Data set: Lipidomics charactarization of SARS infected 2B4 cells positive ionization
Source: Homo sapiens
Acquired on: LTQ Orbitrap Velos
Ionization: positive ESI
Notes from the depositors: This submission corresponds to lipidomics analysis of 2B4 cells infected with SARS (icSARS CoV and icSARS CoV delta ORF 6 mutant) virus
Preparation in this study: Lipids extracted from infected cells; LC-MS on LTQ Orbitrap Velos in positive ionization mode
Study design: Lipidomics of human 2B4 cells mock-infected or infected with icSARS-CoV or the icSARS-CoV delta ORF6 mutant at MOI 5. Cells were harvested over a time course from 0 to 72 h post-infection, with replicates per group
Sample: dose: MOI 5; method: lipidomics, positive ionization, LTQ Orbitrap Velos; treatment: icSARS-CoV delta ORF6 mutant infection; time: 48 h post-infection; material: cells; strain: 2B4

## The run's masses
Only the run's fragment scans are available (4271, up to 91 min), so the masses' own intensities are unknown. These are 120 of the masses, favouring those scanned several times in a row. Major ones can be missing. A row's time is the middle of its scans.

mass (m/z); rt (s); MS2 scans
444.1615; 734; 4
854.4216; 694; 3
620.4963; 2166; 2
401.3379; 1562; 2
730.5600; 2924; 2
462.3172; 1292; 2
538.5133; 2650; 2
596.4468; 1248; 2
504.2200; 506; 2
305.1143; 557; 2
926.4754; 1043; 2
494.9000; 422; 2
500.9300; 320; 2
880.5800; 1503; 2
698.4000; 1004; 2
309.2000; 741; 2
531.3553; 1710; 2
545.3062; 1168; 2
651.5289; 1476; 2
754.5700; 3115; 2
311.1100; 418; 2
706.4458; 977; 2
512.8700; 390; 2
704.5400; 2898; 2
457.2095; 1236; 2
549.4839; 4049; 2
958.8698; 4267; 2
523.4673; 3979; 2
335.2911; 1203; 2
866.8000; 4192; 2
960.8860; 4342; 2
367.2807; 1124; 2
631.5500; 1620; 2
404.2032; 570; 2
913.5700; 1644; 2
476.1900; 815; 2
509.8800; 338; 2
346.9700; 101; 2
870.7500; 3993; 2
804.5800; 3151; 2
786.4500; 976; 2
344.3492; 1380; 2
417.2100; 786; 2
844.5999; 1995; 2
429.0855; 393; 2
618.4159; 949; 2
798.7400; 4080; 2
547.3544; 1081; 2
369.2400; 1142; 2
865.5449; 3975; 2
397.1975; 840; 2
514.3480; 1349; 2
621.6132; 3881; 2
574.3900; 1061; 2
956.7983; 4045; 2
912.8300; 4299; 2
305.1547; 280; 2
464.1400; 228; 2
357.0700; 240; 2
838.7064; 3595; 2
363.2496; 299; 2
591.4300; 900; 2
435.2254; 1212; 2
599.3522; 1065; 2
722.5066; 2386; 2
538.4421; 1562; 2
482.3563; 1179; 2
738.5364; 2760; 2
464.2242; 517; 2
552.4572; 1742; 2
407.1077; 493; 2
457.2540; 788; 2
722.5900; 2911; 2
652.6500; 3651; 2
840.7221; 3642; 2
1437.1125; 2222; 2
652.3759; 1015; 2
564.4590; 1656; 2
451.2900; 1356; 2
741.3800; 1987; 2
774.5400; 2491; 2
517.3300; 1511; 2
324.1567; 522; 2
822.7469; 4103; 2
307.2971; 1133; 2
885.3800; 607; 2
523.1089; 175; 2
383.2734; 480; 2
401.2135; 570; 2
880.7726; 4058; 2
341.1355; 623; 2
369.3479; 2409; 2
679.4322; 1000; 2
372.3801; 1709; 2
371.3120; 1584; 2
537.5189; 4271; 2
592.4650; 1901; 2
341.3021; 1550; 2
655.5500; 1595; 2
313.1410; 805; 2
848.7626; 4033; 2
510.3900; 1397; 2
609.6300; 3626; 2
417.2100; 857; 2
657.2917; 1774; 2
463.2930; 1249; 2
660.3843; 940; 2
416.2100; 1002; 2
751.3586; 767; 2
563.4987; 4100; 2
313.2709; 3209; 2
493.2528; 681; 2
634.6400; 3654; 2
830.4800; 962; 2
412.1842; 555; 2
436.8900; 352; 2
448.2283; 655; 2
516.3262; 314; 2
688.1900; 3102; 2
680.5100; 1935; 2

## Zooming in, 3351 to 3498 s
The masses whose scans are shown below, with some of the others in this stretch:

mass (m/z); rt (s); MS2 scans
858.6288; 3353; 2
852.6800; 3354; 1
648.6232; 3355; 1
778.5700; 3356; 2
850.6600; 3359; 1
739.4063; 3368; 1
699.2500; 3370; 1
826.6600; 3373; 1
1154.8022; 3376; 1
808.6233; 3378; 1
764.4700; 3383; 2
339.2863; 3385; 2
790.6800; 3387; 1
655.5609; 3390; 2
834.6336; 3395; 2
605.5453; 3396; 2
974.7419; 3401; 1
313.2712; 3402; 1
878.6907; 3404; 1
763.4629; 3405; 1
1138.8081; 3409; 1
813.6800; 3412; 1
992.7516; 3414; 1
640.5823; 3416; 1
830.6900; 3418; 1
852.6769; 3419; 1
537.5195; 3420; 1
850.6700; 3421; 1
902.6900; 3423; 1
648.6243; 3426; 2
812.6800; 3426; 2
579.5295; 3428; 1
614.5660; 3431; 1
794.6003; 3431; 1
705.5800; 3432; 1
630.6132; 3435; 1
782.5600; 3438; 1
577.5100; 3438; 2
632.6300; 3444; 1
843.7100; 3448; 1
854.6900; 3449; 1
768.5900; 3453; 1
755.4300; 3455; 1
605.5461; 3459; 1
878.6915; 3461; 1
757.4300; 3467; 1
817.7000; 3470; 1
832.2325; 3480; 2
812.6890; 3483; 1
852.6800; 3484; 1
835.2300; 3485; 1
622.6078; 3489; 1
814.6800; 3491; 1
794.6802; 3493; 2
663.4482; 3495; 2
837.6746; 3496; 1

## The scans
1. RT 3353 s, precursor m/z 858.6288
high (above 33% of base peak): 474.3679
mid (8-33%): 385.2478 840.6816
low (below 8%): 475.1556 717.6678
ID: The ion is C51H89NO7P+. Confidence 0.96. Class: Glycerophospholipids. This scan alone may not settle the call.
Peak assignments: m/z 385.2478 C21H38O4P+

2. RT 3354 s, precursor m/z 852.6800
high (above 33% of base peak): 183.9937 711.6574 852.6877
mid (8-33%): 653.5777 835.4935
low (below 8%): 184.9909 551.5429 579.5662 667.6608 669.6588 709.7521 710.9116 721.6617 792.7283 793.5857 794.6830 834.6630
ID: Tentative composition C50H95NO7P+.
Peak assignments: m/z 579.5662 C38H75O3+ | m/z 711.6574 C48H87O3+

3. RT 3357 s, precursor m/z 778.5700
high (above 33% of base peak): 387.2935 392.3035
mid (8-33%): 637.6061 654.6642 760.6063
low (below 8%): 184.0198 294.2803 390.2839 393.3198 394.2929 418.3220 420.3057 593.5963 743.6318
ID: The ion is C45H81NO7P+. Confidence 0.91. Class: Glycerophospholipids. This scan alone may not settle the call.

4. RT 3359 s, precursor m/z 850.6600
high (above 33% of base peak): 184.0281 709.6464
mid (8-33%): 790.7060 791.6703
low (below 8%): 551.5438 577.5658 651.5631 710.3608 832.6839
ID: Tentative composition C50H93NO7P+.
Peak assignments: m/z 577.5658 C42H73+ | m/z 651.5631 C37H80O6P+

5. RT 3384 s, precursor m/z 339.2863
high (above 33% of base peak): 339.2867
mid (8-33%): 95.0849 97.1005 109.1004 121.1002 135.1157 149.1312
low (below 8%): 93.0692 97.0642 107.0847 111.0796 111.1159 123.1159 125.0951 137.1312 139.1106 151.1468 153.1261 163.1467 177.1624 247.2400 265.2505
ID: C21H39O3+; most likely C21H40O4 as [M+H-H2O]+. No structure assigned. Confidence 0.84.
Peak assignments: m/z 93.0692 C7H9+ | m/z 95.0849 C7H11+ | m/z 97.0642 C6H9O+ | m/z 97.1005 C7H13+ | m/z 107.0847 C8H11+ | m/z 109.1004 C8H13+ | m/z 111.0796 C7H11O+ | m/z 111.1159 C8H15+ | m/z 121.1002 C9H13+ | m/z 123.1159 C9H15+ | m/z 125.0951 C8H13O+ | m/z 135.1157 C10H15+ | m/z 137.1312 C10H17+ | m/z 139.1106 C9H15O+ | m/z 149.1312 C11H17+ | m/z 151.1468 C11H19+ | m/z 153.1261 C10H17O+ | m/z 163.1467 C12H19+ | m/z 177.1624 C13H21+ | m/z 247.2400 C18H31+ loss of C3H8O3 | m/z 265.2505 C18H33O+ loss of C3H6O2 | m/z 339.2867 precursor

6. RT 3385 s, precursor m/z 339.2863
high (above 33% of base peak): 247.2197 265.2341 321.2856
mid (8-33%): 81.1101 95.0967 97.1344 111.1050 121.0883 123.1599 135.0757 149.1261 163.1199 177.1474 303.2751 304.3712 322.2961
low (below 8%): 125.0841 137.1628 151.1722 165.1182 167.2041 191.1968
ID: The ion is C21H39O3+. This scan alone may not settle the call. Some main peaks are unassigned, so the spectrum may be mixed.

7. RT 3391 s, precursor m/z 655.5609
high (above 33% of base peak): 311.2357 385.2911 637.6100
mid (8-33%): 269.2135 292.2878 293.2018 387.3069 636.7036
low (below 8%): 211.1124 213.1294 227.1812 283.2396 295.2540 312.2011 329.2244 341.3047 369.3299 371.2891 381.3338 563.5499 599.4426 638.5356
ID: The ion is C43H75O4+. This scan alone may not settle the call. Some main peaks are unassigned, so the spectrum may be mixed.

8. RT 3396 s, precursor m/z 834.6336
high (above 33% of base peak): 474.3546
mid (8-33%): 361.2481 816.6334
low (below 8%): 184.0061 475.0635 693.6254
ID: The ion is C49H89NO7P+. Confidence 0.91. Class: Glycerophospholipids. This scan alone may not settle the call.
Peak assignments: m/z 361.2481 C19H38O4P+ | m/z 474.3546 C29H48NO4+ | m/z 693.6254 C44H86O3P+

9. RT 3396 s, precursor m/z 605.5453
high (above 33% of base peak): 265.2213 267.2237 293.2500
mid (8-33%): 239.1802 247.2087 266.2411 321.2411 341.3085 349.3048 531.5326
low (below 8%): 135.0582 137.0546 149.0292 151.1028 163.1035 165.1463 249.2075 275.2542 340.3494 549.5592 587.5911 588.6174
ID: The ion is C39H73O4+. This scan alone may not settle the call.

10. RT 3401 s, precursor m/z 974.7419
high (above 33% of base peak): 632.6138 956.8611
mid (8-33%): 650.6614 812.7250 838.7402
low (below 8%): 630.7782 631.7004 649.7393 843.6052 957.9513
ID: Tentative composition C54H104NO13+. This scan alone may not settle the call. Some main peaks are unassigned, so the spectrum may be mixed.

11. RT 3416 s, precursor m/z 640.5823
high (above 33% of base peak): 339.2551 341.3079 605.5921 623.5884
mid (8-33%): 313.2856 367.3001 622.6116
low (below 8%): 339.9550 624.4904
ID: The ion is C39H78NO5+. This scan alone may not settle the call.

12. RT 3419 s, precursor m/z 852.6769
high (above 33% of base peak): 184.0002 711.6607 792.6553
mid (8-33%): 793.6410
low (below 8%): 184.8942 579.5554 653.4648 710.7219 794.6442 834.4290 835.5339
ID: Tentative composition C50H95NO7P+. This scan alone may not settle the call.

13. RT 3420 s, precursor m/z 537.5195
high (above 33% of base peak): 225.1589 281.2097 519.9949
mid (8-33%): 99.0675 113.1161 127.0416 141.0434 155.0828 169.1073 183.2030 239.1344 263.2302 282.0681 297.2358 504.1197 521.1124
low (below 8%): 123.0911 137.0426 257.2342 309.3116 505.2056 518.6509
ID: Low-mass fragments fit 169.1073 C7H13N4O+, 141.0434 C9H5N2+, 123.0911 C7H11N2+.

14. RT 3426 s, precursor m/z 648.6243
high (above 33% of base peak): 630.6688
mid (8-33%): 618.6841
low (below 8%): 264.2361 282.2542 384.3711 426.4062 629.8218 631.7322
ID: The ion is C42H82NO3+. This scan alone may not settle the call. Some main peaks are unassigned, so the spectrum may be mixed.

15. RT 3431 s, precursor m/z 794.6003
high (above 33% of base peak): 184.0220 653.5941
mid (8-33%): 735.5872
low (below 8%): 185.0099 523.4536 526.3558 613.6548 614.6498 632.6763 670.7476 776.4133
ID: Tentative composition C46H85NO7P+. This scan alone may not settle the call. Some main peaks are unassigned, so the spectrum may be mixed.

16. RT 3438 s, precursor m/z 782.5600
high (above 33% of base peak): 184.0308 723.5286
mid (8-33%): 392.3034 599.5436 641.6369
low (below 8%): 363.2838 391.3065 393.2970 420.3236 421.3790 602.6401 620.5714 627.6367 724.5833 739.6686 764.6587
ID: Tentative composition C42H82NNaO8P+. This scan alone may not settle the call. Confidence 0.82.
Peak assignments: m/z 420.3236 C29H42NO+ | m/z 723.5286 C42H76O7P+

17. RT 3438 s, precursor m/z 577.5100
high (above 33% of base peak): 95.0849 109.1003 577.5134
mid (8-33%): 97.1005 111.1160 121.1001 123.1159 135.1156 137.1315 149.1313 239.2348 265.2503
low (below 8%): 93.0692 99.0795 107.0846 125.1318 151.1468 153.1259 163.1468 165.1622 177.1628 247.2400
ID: Low-mass fragments fit 165.1622 C12H21+, 163.1468 C12H19+, 151.1468 C11H19+, 149.1313 C11H17+, 137.1315 C10H17+, 135.1156 C10H15+, 125.1318 C9H17+, 123.1159 C9H15+, 121.1001 C9H13+, 111.1160 C8H15+, 109.1003 C8H13+, 107.0846 C8H11+, 97.1005 C7H13+, 95.0849 C7H11+, 93.0692 C7H9+.

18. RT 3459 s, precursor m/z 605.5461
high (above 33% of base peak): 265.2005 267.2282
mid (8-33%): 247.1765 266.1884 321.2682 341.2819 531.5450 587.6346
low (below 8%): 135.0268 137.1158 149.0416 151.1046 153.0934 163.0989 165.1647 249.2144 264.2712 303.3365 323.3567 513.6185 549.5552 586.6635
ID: Tentative composition C39H73O4+. This scan alone may not settle the call.

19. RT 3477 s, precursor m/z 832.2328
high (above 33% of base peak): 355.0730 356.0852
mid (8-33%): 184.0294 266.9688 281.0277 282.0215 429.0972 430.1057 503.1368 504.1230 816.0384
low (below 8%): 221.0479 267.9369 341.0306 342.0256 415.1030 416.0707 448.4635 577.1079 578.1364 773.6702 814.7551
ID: Reads as siloxane background ion. This scan alone may not settle the call. Confidence 0.93.

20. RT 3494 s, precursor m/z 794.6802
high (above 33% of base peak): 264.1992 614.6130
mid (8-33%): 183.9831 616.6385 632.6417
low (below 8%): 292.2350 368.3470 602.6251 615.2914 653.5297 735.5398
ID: The ion is C48H92NO7+. This scan alone may not settle the call.

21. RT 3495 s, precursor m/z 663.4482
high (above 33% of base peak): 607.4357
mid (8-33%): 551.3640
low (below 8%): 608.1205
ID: The ion is C42H64O4P+. This scan alone may not settle the call. Some main peaks are unassigned, so the spectrum may be mixed.

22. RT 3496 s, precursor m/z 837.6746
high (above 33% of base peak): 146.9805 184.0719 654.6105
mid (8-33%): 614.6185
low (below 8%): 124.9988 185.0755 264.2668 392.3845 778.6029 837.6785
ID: Probably SM 42:1;O2, C47H95N2O6P, as [M+Na]+. Confidence 0.80.
Peak assignments: m/z 146.9805 C2H5NaO4P+ | m/z 614.6185 C42H80NO+ | m/z 654.6105 C42H81NNaO2+ | m/z 837.6785 precursor

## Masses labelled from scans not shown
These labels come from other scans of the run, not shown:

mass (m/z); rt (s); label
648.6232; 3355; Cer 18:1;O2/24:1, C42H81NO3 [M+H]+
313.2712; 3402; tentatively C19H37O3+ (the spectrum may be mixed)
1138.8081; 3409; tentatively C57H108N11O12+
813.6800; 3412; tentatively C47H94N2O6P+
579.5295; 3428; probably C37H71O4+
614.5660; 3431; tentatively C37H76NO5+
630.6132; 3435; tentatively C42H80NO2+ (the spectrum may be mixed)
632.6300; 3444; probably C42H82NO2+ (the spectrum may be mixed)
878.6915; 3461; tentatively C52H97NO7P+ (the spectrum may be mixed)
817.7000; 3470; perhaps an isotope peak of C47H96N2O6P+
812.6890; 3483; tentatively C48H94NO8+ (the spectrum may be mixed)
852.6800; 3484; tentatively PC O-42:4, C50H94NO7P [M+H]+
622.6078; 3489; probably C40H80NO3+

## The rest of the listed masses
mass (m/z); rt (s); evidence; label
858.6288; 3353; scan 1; probably C51H89NO7P+
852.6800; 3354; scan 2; tentatively C50H95NO7P+
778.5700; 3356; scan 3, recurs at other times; probably C45H81NO7P+ (perhaps background, or a peak's tail)
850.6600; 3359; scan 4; tentatively C50H93NO7P+
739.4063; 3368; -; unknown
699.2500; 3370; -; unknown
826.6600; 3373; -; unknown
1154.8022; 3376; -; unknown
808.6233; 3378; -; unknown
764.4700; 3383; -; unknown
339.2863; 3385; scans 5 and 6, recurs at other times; probably C21H40O4 [M+H-H2O]+ (perhaps background, or a peak's tail)
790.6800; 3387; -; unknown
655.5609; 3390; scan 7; probably C43H75O4+ (the spectrum may be mixed)
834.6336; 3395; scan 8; probably C49H89NO7P+
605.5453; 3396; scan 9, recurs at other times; probably C39H73O4+ (perhaps background, or a peak's tail)
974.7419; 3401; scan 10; tentatively C54H104NO13+ (the spectrum may be mixed)
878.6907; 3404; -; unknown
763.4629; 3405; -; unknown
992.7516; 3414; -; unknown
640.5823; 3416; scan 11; probably C39H78NO5+
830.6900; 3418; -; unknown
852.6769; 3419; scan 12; tentatively C50H95NO7P+
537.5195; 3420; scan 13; unknown
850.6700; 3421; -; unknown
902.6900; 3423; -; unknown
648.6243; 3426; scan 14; probably C42H82NO3+ (the spectrum may be mixed)
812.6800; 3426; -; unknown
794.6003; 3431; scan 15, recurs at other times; tentatively C46H85NO7P+ (the spectrum may be mixed) (perhaps background, or a peak's tail)
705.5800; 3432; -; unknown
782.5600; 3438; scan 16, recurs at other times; tentatively C42H82NNaO8P+ (perhaps background, or a peak's tail)
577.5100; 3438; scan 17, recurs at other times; unknown (perhaps background, or a peak's tail)
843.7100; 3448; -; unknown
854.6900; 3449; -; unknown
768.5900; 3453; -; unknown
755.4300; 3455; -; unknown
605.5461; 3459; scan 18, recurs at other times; tentatively C39H73O4+ (perhaps background, or a peak's tail)
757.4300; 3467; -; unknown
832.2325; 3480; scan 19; probably a siloxane background ion
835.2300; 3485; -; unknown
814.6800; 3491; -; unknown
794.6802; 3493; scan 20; probably C48H92NO7+
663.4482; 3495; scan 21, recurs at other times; probably C42H64O4P+ (the spectrum may be mixed) (perhaps background, or a peak's tail)
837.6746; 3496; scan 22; likely SM 42:1;O2, C47H95N2O6P [M+Na]+